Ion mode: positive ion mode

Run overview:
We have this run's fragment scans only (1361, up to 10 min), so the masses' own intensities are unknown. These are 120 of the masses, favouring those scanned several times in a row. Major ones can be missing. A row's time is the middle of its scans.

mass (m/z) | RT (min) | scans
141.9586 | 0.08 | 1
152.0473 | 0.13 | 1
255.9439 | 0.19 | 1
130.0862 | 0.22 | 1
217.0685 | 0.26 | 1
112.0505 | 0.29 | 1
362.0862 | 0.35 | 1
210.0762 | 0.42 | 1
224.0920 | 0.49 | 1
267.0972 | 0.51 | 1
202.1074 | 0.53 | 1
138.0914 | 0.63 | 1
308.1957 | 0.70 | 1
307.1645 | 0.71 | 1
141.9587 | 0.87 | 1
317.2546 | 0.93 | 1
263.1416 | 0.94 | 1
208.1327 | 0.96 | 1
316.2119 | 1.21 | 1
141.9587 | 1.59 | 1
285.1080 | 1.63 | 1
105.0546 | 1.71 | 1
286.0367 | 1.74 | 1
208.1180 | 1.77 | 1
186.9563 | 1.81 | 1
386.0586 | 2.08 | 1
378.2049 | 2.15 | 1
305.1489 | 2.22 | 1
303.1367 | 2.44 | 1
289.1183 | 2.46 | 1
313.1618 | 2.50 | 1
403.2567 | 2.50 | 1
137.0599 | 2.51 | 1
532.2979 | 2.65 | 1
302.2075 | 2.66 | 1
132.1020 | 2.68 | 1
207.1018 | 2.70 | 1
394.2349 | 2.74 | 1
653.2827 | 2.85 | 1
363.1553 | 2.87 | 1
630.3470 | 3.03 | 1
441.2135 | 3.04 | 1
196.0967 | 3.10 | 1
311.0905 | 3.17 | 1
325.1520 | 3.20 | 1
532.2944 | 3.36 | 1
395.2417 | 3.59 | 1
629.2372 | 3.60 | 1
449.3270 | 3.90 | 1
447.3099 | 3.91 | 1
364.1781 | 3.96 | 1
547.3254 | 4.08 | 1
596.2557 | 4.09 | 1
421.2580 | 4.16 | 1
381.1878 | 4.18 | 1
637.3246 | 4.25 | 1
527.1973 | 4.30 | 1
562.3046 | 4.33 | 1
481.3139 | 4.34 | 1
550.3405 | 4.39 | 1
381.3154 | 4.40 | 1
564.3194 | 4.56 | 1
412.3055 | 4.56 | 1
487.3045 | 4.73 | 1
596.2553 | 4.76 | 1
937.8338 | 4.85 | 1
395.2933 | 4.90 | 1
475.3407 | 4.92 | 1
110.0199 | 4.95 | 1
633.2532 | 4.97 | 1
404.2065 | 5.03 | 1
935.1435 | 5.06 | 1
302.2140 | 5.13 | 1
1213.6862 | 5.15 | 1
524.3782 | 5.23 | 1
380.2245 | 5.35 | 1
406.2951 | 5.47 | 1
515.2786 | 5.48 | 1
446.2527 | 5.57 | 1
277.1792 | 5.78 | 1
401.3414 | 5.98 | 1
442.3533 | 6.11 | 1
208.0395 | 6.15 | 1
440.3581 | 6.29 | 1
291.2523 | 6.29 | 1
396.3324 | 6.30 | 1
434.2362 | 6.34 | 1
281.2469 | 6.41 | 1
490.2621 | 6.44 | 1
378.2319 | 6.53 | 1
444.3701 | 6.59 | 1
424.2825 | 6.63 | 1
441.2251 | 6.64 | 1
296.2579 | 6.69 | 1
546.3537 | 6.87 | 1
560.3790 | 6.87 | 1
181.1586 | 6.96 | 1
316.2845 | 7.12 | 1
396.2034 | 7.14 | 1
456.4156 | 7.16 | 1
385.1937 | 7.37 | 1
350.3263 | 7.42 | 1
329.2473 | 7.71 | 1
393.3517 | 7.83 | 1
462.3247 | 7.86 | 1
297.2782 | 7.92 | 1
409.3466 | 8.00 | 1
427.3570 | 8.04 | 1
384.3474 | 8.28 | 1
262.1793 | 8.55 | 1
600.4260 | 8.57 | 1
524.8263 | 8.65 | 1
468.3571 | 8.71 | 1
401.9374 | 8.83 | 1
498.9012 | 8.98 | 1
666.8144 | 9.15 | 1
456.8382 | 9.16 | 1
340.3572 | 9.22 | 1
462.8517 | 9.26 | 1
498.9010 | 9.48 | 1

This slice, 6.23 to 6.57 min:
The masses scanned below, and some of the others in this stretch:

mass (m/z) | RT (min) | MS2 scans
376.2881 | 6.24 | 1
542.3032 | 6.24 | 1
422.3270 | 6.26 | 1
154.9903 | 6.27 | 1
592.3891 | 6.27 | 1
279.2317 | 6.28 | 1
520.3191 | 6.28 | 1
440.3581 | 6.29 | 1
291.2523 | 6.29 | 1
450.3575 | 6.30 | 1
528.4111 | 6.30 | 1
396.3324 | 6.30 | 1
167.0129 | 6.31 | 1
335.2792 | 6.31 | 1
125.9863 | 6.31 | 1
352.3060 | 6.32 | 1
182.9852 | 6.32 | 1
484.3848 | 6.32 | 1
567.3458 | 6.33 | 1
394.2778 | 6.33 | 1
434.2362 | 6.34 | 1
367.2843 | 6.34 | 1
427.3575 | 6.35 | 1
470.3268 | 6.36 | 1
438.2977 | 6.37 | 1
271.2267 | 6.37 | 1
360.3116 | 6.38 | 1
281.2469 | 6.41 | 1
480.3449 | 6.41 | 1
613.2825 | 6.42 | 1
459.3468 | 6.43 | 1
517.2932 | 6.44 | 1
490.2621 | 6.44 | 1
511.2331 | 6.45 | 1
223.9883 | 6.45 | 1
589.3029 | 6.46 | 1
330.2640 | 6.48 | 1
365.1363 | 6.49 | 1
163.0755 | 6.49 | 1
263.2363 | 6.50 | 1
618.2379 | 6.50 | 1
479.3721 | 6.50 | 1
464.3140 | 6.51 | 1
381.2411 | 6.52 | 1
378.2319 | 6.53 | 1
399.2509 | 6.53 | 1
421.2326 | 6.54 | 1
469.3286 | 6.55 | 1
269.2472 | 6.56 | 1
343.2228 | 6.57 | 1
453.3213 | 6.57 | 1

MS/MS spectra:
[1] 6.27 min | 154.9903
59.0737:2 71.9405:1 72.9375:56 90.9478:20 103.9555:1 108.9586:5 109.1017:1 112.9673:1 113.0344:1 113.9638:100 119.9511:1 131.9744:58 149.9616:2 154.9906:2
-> Reads as inorganic or metal-containing ion. Estimated probability 0.80.

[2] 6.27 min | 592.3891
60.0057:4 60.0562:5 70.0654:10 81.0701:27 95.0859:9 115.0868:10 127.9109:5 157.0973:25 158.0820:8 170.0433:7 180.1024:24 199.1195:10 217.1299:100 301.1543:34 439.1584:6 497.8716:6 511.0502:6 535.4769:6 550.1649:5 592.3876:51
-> Small ions: 158.0820 C7H12NO3+, 157.0973 C7H13N2O2+, 115.0868 C5H11N2O+, 95.0859 C7H11+, 81.0701 C6H9+, 70.0654 C4H8N+. Candidate ion formulas, none certain: C31H54N5O4S+ 0.10.

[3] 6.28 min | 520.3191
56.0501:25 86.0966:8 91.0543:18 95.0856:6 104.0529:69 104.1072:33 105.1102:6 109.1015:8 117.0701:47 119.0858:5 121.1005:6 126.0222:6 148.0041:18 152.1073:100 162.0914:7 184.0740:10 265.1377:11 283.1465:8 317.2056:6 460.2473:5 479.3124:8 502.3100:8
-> Small ions: 152.1073 C9H14NO+, 121.1005 C9H13+, 119.0858 C9H11+, 117.0701 C9H9+, 109.1015 C8H13+, 104.1072 C5H14NO+, 95.0856 C7H11+, 91.0543 C7H7+, 86.0966 C5H12N+, 56.0501 C3H6N+. Candidate ion formulas, none certain: C28H46N3O4S+ 0.32.

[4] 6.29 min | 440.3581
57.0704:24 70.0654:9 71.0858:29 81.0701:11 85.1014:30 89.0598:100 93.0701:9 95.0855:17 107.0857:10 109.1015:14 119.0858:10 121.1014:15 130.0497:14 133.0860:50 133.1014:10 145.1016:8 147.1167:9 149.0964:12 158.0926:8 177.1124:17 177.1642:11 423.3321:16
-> [M+NH4]+ of C22H46O7; a weak lead is CCCCCCCCCCOCCOCCOCCOCCOCCOCCO or something close to it. Estimated probability 0.56.
Assigned peaks:
- m/z 57.0704 C4H9+
- m/z 71.0858 C5H11+
- m/z 81.0701 C6H9+
- m/z 85.1014 C6H13+
- m/z 89.0598 C4H9O2+
- m/z 93.0701 C7H9+
- m/z 95.0855 C7H11+
- m/z 107.0857 C8H11+
- m/z 109.1015 C8H13+
- m/z 119.0858 C9H11+
- m/z 121.1014 C9H13+
- m/z 133.0860 C6H13O3+
- m/z 133.1014 C10H13+
- m/z 145.1016 C11H13+
- m/z 147.1167 C11H15+
- m/z 149.0964 C10H13O+
- m/z 177.1124 C8H17O4+
- m/z 177.1642 C13H21+
- m/z 423.3321 C22H47O7+ loss of NH3

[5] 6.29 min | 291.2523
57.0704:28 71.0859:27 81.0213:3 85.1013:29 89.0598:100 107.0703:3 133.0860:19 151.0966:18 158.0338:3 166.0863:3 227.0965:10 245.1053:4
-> [M+H]+ of C16H34O4; probably 2-[2-(2-decoxyethoxy)ethoxy]ethanol, CCCCCCCCCCOCCOCCOCCO or a near isomer. Estimated probability 0.72.
Assigned peaks:
- m/z 57.0704 C4H9+
- m/z 71.0859 C5H11+
- m/z 85.1013 C6H13+
- m/z 151.0966 C6H15O4+

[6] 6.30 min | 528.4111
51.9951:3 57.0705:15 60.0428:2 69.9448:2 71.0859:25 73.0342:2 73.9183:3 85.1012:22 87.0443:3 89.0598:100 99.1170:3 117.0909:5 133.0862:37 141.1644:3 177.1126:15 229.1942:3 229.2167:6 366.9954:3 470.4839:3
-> [M+NH4]+ of C26H54O9; probably CCCCCCCCCCOCCOCCOCCOCCOCCOCCOCCOCCO or a near isomer. Estimated probability 0.70.
Assigned peaks:
- m/z 57.0705 C4H9+
- m/z 71.0859 C5H11+
- m/z 85.1012 C6H13+
- m/z 89.0598 C4H9O2+
- m/z 117.0909 C6H13O2+
- m/z 133.0862 C6H13O3+
- m/z 177.1126 C8H17O4+
- m/z 229.2167 C14H29O2+

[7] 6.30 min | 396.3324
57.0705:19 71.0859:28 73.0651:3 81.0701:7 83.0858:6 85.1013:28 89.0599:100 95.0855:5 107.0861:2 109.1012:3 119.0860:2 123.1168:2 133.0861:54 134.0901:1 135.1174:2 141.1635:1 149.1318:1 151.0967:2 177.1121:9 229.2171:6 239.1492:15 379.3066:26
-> [M+NH4]+ of C20H42O6; a weak lead is 2-[2-[2-[2-(2-decoxyethoxy)ethoxy]ethoxy]ethoxy]ethanol, CCCCCCCCCCOCCOCCOCCOCCOCCO or something close to it. Estimated probability 0.52.
Assigned peaks:
- m/z 57.0705 C4H9+
- m/z 71.0859 C5H11+
- m/z 81.0701 C6H9+
- m/z 83.0858 C6H11+
- m/z 85.1013 C6H13+
- m/z 89.0599 C4H9O2+
- m/z 95.0855 C7H11+
- m/z 133.0861 C6H13O3+
- m/z 177.1121 C8H17O4+
- m/z 239.1492 C10H23O6+
- m/z 379.3066 C20H43O6+ loss of NH3

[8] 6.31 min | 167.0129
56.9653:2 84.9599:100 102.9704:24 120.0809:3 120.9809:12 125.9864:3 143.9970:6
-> Reads as inorganic or metal-containing ion. Estimated probability 0.80.

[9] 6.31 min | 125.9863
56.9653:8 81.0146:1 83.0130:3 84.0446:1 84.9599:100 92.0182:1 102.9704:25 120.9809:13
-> Probably not a sample metabolite as such: calcium adduct ion, CaC3H4NO2+. Estimated probability 0.65.

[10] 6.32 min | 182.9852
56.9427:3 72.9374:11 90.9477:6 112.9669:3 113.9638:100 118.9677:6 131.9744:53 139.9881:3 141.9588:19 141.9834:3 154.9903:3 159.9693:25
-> Reads as inorganic or metal-containing ion. Estimated probability 0.80.

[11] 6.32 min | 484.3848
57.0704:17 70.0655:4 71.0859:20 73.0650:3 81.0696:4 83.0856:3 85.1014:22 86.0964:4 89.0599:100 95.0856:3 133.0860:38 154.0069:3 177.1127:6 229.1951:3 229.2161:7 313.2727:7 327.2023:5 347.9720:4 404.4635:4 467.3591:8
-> [M+NH4]+ of C24H50O8; a weak lead is CCCCCCCCCCOCCOCCOCCOCCOCCOCCOCCO or something close to it. Estimated probability 0.66.
Assigned peaks:
- m/z 57.0704 C4H9+
- m/z 71.0859 C5H11+
- m/z 81.0696 C6H9+
- m/z 85.1014 C6H13+
- m/z 89.0599 C4H9O2+
- m/z 133.0860 C6H13O3+
- m/z 177.1127 C8H17O4+
- m/z 229.2161 C14H29O2+
- m/z 327.2023 C14H31O8+
- m/z 467.3591 C24H51O8+ loss of NH3

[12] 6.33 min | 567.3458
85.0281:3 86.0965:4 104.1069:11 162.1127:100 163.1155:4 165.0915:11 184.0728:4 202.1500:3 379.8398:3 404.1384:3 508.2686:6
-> Best ion formula, uncertain: C30H51N2O6S+. Another ion of the same compound would help confirm this. Estimated probability 0.52.
Assigned peaks:
- m/z 104.1069 C5H14NO+
- m/z 162.1127 C7H16NO3+
- m/z 165.0915 C10H13O2+

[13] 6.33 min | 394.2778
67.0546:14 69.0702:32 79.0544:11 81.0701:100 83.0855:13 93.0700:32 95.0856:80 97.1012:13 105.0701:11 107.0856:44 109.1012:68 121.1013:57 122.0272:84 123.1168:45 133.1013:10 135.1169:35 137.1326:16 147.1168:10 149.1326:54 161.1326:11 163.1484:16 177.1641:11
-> [M+H]+ of C23H39NO2S; best candidate, uncertain: S-geranylgeranyl-cysteine, CC(C)=CCCC(C)=CCCC(C)=CCCC(C)=CCSCC(N)C(=O)O. Estimated probability 0.59.
Chance of each structure for C23H39NO2S [M+H]+:
- S-geranylgeranyl-cysteine, CC(C)=CCCC(C)=CCCC(C)=CCCC(C)=CCSCC(N)C(=O)O 0.59
- CC(C)=CCCC(C)=CCC(C=C(C)CCC=C(C)C)SCC(N)C(=O)O 0.06
- CC(C)=CCCC(C)=CCCC(C)=CCCC(C)=CCNC(CS)C(=O)O 0.05
- CC(C)=CCCC(C)=CCCC(C)=CCCC(C)=CCOC(=O)C(N)CS 0.03
- none of these 0.27
Assigned peaks:
- m/z 67.0546 C5H7+
- m/z 69.0702 C5H9+
- m/z 79.0544 C6H7+
- m/z 81.0701 C6H9+
- m/z 83.0855 C6H11+
- m/z 93.0700 C7H9+
- m/z 95.0856 C7H11+
- m/z 97.1012 C7H13+
- m/z 105.0701 C8H9+
- m/z 107.0856 C8H11+
- m/z 109.1012 C8H13+
- m/z 121.1013 C9H13+
- m/z 122.0272 C3H8NO2S+
- m/z 123.1168 C9H15+
- m/z 133.1013 C10H13+
- m/z 135.1169 C10H15+
- m/z 137.1326 C10H17+
- m/z 147.1168 C11H15+
- m/z 149.1326 C11H17+
- m/z 161.1326 C12H17+
- m/z 163.1484 C12H19+
- m/z 177.1641 C13H21+

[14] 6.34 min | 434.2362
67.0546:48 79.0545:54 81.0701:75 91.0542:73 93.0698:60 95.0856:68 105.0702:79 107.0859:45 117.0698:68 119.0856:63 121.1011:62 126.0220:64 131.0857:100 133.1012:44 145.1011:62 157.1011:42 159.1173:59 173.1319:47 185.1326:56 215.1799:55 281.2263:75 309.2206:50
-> Tentatively the lipid FA 22:7 amide of taurine (C24H35NO4S, [M+H]+). This scan alone may not settle the call. Estimated probability 0.73.
Assigned peaks:
- m/z 67.0546 C5H7+
- m/z 79.0545 C6H7+
- m/z 81.0701 C6H9+
- m/z 91.0542 C7H7+
- m/z 93.0698 C7H9+
- m/z 95.0856 C7H11+
- m/z 105.0702 C8H9+
- m/z 107.0859 C8H11+
- m/z 117.0698 C9H9+
- m/z 119.0856 C9H11+
- m/z 121.1011 C9H13+
- m/z 126.0220 C2H8NO3S+
- m/z 131.0857 C10H11+
- m/z 133.1012 C10H13+
- m/z 145.1011 C11H13+
- m/z 157.1011 C12H13+
- m/z 159.1173 C12H15+
- m/z 173.1319 C13H17+
- m/z 185.1326 C14H17+
- m/z 215.1799 C16H23+
- m/z 281.2263 C21H29+
- m/z 309.2206 C22H29O+

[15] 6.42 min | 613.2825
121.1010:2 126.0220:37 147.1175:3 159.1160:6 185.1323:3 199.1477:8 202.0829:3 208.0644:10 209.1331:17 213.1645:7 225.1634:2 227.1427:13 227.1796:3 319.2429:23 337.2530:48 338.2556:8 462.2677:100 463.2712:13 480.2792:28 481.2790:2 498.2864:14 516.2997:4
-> Composition C26H49N2O10S2+; not identified further. Estimated probability 0.99.
Assigned peaks:
- m/z 126.0220 C2H8NO3S+
- m/z 159.1160 C12H15+
- m/z 199.1477 C15H19+
- m/z 208.0644 C7H14NO4S+
- m/z 209.1331 C16H17+
- m/z 213.1645 C16H21+
- m/z 227.1427 C16H19O+

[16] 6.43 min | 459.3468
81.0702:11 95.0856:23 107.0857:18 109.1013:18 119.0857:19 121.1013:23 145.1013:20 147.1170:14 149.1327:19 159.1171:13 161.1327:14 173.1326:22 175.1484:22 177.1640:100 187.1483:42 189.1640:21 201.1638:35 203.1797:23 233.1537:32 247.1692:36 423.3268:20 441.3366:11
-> Likely formula C29H46O4 ([M+H]+, ion C29H47O4+). Estimated probability 0.98.
Assigned peaks:
- m/z 81.0702 C6H9+
- m/z 95.0856 C7H11+
- m/z 107.0857 C8H11+
- m/z 109.1013 C8H13+
- m/z 119.0857 C9H11+
- m/z 121.1013 C9H13+
- m/z 145.1013 C11H13+
- m/z 147.1170 C11H15+
- m/z 149.1327 C11H17+
- m/z 159.1171 C12H15+
- m/z 161.1327 C12H17+
- m/z 173.1326 C13H17+
- m/z 175.1484 C13H19+
- m/z 177.1640 C13H21+
- m/z 187.1483 C14H19+
- m/z 189.1640 C14H21+
- m/z 201.1638 C15H21+
- m/z 203.1797 C15H23+
- m/z 233.1537 C15H21O2+
- m/z 247.1692 C16H23O2+
- m/z 423.3268 C29H43O2+ loss of 2 H2O
- m/z 441.3366 C29H45O3+ loss of H2O

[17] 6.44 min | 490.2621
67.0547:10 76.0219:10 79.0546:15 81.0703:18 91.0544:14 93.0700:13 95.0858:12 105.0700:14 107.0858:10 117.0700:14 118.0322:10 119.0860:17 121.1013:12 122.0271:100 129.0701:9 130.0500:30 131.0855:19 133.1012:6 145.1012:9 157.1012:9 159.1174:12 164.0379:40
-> Candidate ion formulas, none certain: C27H40NO5S+ 0.82. Assuming C27H40NO5S+: assigned ions: 164.0379 C5H10NO3S+, 159.1174 C12H15+, 157.1012 C12H13+, 145.1012 C11H13+, 133.1012 C10H13+, 131.0855 C10H11+, 130.0500 C5H8NO3+, 129.0701 C10H9+, 122.0271 C3H8NO2S+, 121.1013 C9H13+, 119.0860 C9H11+, 118.0322 C4H8NOS+, 117.0700 C9H9+, 107.0858 C8H11+, 105.0700 C8H9+, 95.0858 C7H11+, 93.0700 C7H9+, 91.0544 C7H7+, 81.0703 C6H9+, 79.0546 C6H7+, 76.0219 C2H6NS+, 67.0547 C5H7+.

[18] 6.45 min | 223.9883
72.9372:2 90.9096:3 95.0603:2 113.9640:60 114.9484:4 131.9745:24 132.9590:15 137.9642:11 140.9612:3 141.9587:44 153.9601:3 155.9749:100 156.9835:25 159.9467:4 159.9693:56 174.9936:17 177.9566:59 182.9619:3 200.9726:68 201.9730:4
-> Reads as inorganic or metal-containing ion. Estimated probability 0.80.

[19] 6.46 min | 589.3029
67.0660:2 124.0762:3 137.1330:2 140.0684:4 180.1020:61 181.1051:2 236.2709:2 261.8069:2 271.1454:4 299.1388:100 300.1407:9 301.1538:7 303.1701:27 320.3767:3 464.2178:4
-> Likely formula C33H40N4O6 ([M+H]+, ion C33H41N4O6+). Estimated probability 0.98.
Assigned peaks:
- m/z 180.1020 C10H14NO2+
- m/z 299.1388 C17H19N2O3+
- m/z 301.1538 C17H21N2O3+
- m/z 303.1701 C17H23N2O3+

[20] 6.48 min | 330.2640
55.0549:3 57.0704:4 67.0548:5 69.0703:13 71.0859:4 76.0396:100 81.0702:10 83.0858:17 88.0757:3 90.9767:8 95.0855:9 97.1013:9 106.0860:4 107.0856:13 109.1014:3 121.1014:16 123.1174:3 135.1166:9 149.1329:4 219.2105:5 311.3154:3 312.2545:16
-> C18H35NO4, seen as [M+H]+. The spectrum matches 3-hydroxyhexadecanoyl glycine, CCCCCCCCCCCCCC(O)CC(=O)NCC(=O)O (MSI level 2). Branching and double-bond position are not determined by this spectrum.
Assigned peaks:
- m/z 55.0549 C4H7+
- m/z 57.0704 C4H9+
- m/z 67.0548 C5H7+
- m/z 69.0703 C5H9+
- m/z 71.0859 C5H11+
- m/z 76.0396 C2H6NO2+
- m/z 81.0702 C6H9+
- m/z 83.0858 C6H11+
- m/z 95.0855 C7H11+
- m/z 97.1013 C7H13+
- m/z 107.0856 C8H11+
- m/z 109.1014 C8H13+
- m/z 121.1014 C9H13+
- m/z 123.1174 C9H15+
- m/z 135.1166 C10H15+
- m/z 149.1329 C11H17+
- m/z 219.2105 C16H27+
- m/z 312.2545 C18H34NO3+ loss of H2O

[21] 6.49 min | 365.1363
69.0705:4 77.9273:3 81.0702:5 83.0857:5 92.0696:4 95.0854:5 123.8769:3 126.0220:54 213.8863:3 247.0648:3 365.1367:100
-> Best ion formula, uncertain: C20H22NaO5+. This scan alone may not settle the call.

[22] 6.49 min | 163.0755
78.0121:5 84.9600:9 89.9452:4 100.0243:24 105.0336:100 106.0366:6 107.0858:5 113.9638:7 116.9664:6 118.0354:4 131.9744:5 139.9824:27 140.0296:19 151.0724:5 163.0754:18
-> Composition C10H11O2+; not identified further. Estimated probability 0.94.
Chance of each structure:
- 3-hydroxypropyl benzoate, O=C(OCCCO)c1ccccc1 as [M+H-H2O]+ 0.05
- Benzoylacetone, CC(=O)CC(=O)c1ccccc1 as [M+H]+ 0.05
- Allyl benzoate, C=CCOC(=O)c1ccccc1 as [M+H]+ 0.04
- none of these 0.86
Assigned peaks:
- m/z 105.0336 C7H5O+ loss of C3H6O
- m/z 107.0858 C8H11+ loss of C2O2
- m/z 163.0754 precursor

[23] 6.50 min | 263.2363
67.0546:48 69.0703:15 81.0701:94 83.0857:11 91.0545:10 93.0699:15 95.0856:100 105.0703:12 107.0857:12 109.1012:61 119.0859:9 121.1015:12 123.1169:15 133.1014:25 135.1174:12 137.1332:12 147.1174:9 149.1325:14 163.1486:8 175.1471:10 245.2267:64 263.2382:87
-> Composition C18H31O+; not identified further. Estimated probability 1.00.
Assigned peaks:
- m/z 67.0546 C5H7+
- m/z 69.0703 C5H9+
- m/z 81.0701 C6H9+
- m/z 83.0857 C6H11+
- m/z 91.0545 C7H7+
- m/z 93.0699 C7H9+
- m/z 95.0856 C7H11+
- m/z 105.0703 C8H9+
- m/z 107.0857 C8H11+
- m/z 109.1012 C8H13+
- m/z 119.0859 C9H11+
- m/z 121.1015 C9H13+
- m/z 123.1169 C9H15+
- m/z 133.1014 C10H13+
- m/z 135.1174 C10H15+
- m/z 137.1332 C10H17+
- m/z 147.1174 C11H15+
- m/z 149.1325 C11H17+
- m/z 163.1486 C12H19+
- m/z 245.2267 C18H29+ loss of H2O
- m/z 263.2382 precursor

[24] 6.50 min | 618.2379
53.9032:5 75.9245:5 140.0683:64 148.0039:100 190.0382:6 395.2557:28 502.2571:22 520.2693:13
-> [M+Na]+ of C26H45NO10S2; a weak lead is 3-Sulfocholyltaurine, CC(CCC(=O)NCCS(=O)(=O)O)C1CCC2C3C(O)CC4CC(OS(=O)(=O)O)CCC4(C)C3CC(O)C12C or something close to it. Estimated probability 0.51.
Chance of each structure for C26H45NO10S2 [M+Na]+:
- 3-Sulfocholyltaurine, CC(CCC(=O)NCCS(=O)(=O)O)C1CCC2C3C(O)CC4CC(OS(=O)(=O)O)CCC4(C)C3CC(O)C12C 0.13
- CC(CCC(=O)NCCS(=O)(=O)O)C1CCC2C3C(OS(=O)(=O)O)CC4CC(O)CCC4(C)C3CC(O)C12C 0.09
- CC(CCC(=O)NCCS(=O)(=O)O)C1CCC2C3C(OS(=O)(=O)O)C(O)C4CC(O)CCC4(C)C3CCC12C 0.07
- none of these 0.71
Assigned peaks:
- m/z 140.0683 C5H11NNaO2+
- m/z 520.2693 C26H43NNaO6S+ loss of H2O4S

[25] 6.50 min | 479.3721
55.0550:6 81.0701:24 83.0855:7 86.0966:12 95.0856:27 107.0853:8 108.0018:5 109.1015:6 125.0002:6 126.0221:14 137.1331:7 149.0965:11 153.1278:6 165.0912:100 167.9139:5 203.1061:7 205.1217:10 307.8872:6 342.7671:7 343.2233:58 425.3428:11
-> Small ions: 153.1278 C10H17O+, 149.0965 C10H13O+, 137.1331 C10H17+, 109.1015 C8H13+, 107.0853 C8H11+, 95.0856 C7H11+, 86.0966 C5H12N+, 83.0855 C6H11+, 81.0701 C6H9+, 55.0550 C4H7+.

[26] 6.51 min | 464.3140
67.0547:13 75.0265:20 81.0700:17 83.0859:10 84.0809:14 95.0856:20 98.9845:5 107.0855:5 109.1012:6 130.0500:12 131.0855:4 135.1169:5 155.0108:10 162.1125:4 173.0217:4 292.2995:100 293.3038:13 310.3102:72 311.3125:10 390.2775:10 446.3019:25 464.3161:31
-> Likely formula C23H46NO6P ([M+H]+, ion C23H47NO6P+). Estimated probability 0.96.
Chance of each structure for C23H46NO6P [M+H]+:
- CCCCCC=CCC=CCCCCCCCCNCCOP(=O)(O)OCC(O)CO (in silico) 0.13
- none of these 0.87
Assigned peaks:
- m/z 67.0547 C5H7+
- m/z 81.0700 C6H9+
- m/z 83.0859 C6H11+
- m/z 84.0809 C5H10N+
- m/z 95.0856 C7H11+
- m/z 98.9845 H4O4P+
- m/z 107.0855 C8H11+
- m/z 109.1012 C8H13+
- m/z 130.0500 C5H8NO3+
- m/z 135.1169 C10H15+
- m/z 155.0108 C3H8O5P+
- m/z 162.1125 C7H16NO3+
- m/z 173.0217 C3H10O6P+
- m/z 292.2995 C20H38N+
- m/z 310.3102 C20H40NO+
- m/z 390.2775 C20H41NO4P+ loss of C3H6O2
- m/z 446.3019 C23H45NO5P+ loss of H2O
- m/z 464.3161 precursor

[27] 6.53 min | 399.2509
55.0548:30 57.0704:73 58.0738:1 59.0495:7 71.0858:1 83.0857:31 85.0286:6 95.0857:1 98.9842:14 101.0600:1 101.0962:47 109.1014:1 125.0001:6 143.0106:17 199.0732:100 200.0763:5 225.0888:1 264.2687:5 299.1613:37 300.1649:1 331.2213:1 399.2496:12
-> [M+H]+ of C18H39O7P, probably Tri(butoxyethyl)phosphate, CCCCOCCOP(=O)(OCCOCCCC)OCCOCCCC. Estimated probability 0.86.
Chance of each structure for C18H39O7P [M+H]+:
- Tri(butoxyethyl)phosphate, CCCCOCCOP(=O)(OCCOCCCC)OCCOCCCC 0.86
- none of these 0.14
Assigned peaks:
- m/z 55.0548 C4H7+
- m/z 57.0704 C4H9+
- m/z 59.0495 C3H7O+
- m/z 83.0857 C6H11+
- m/z 85.0286 C4H5O2+
- m/z 98.9842 H4O4P+
- m/z 101.0962 C6H13O+
- m/z 125.0001 C2H6O4P+
- m/z 143.0106 C2H8O5P+
- m/z 199.0732 C6H16O5P+
- m/z 299.1613 C12H28O6P+
- m/z 399.2496 precursor

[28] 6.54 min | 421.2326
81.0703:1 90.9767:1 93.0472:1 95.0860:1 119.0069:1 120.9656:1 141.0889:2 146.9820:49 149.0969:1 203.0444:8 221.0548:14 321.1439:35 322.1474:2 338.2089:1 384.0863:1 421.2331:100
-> Appears at about the same time as scan 27, and the two masses fit one molecule, C18H39O7P, as [M+H]+ there and [M+Na]+ here. The ion is then C18H39NaO7P+.
Chance of each structure for C18H39O7P [M+Na]+:
- Tri(butoxyethyl)phosphate, CCCCOCCOP(=O)(OCCOCCCC)OCCOCCCC 0.17
- none of these 0.83
Assigned peaks:
- m/z 146.9820 C2H5NaO4P+
- m/z 203.0444 C6H13NaO4P+
- m/z 221.0548 C6H15NaO5P+
- m/z 321.1439 C12H27NaO6P+
- m/z 421.2331 precursor

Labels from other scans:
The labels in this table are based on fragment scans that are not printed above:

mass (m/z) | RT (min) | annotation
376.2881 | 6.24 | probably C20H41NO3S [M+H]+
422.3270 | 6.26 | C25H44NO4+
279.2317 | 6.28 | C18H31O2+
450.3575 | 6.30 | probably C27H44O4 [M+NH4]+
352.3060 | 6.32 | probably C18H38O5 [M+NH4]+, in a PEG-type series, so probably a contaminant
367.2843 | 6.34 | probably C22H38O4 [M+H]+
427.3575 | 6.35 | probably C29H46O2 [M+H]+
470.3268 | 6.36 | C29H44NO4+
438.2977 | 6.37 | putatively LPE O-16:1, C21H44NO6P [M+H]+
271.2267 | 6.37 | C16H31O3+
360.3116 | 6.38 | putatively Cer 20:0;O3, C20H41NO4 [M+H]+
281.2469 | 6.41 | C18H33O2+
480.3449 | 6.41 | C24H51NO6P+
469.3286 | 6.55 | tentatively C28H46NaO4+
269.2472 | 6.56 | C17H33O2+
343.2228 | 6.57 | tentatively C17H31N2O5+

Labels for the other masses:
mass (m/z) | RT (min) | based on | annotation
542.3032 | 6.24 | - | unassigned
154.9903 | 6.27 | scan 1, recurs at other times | probably an inorganic or metal-containing ion (perhaps background, or a peak's tail)
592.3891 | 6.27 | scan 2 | unassigned
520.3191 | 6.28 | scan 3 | unassigned
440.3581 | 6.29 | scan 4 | tentatively CCCCCCCCCCOCCOCCOCCOCCOCCOCCO or an isomer, C22H46O7 [M+NH4]+, usually a lab contaminant
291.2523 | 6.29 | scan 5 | likely 2-[2-(2-decoxyethoxy)ethoxy]ethanol or an isomer, C16H34O4 [M+H]+, usually a lab contaminant
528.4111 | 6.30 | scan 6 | likely CCCCCCCCCCOCCOCCOCCOCCOCCOCCOCCOCCO or an isomer, C26H54O9 [M+NH4]+, usually a lab contaminant
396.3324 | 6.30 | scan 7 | tentatively 2-[2-[2-[2-(2-decoxyethoxy)ethoxy]ethoxy]ethoxy]ethanol or an isomer, C20H42O6 [M+NH4]+, usually a lab contaminant
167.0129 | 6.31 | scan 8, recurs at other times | probably an inorganic or metal-containing ion (perhaps background, or a peak's tail)
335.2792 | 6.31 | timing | probably [M+H]+ of the molecule that gives 352.3060 (C18H38O5), in a PEG-type series, so probably a contaminant
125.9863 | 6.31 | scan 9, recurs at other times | probably a calcium adduct ion (perhaps background, or a peak's tail)
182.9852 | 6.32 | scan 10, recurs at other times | probably an inorganic or metal-containing ion (perhaps background, or a peak's tail)
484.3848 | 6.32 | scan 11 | tentatively CCCCCCCCCCOCCOCCOCCOCCOCCOCCOCCO or an isomer, C24H50O8 [M+NH4]+, usually a lab contaminant
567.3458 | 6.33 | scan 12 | tentatively C30H51N2O6S+
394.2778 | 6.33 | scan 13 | tentatively S-geranylgeranyl-cysteine, C23H39NO2S [M+H]+
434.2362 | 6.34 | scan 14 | tentatively FA 22:7 amide of taurine, C24H35NO4S [M+H]+
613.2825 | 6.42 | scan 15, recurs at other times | C26H49N2O10S2+ (perhaps background, or a peak's tail)
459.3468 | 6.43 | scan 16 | probably C29H46O4 [M+H]+
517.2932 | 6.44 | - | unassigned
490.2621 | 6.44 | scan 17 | unassigned
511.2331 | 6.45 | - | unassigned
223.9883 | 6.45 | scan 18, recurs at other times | probably an inorganic or metal-containing ion (perhaps background, or a peak's tail)
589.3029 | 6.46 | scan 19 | probably C33H40N4O6 [M+H]+
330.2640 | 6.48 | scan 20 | putatively 3-hydroxyhexadecanoyl glycine or an isomer, C18H35NO4 [M+H]+
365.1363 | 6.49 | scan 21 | tentatively C20H22NaO5+
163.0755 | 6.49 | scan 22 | C10H11O2+
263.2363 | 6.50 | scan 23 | C18H31O+
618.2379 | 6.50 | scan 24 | tentatively 3-Sulfocholyltaurine or an isomer, C26H45NO10S2 [M+Na]+
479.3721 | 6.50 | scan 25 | unassigned
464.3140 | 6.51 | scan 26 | probably C23H46NO6P [M+H]+
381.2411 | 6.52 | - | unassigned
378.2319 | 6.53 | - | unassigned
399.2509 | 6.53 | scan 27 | likely Tri(butoxyethyl)phosphate, C18H39O7P [M+H]+, usually a lab contaminant
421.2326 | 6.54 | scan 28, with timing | probably [M+Na]+ of the molecule that gives 399.2509 (likely Tri(butoxyethyl)phosphate), usually a lab contaminant
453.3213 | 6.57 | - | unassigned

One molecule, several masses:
- At 6.32 min, 2 masses probably come from one molecule, C18H38O5, in a PEG-type series, so probably a contaminant: 352.3060 [M+NH4]+ and 335.2792 [M+H]+.
- At 6.53 min, 2 masses probably come from one molecule, likely Tri(butoxyethyl)phosphate (C18H39O7P), usually a lab contaminant: 399.2509 [M+H]+ and 421.2326 [M+Na]+.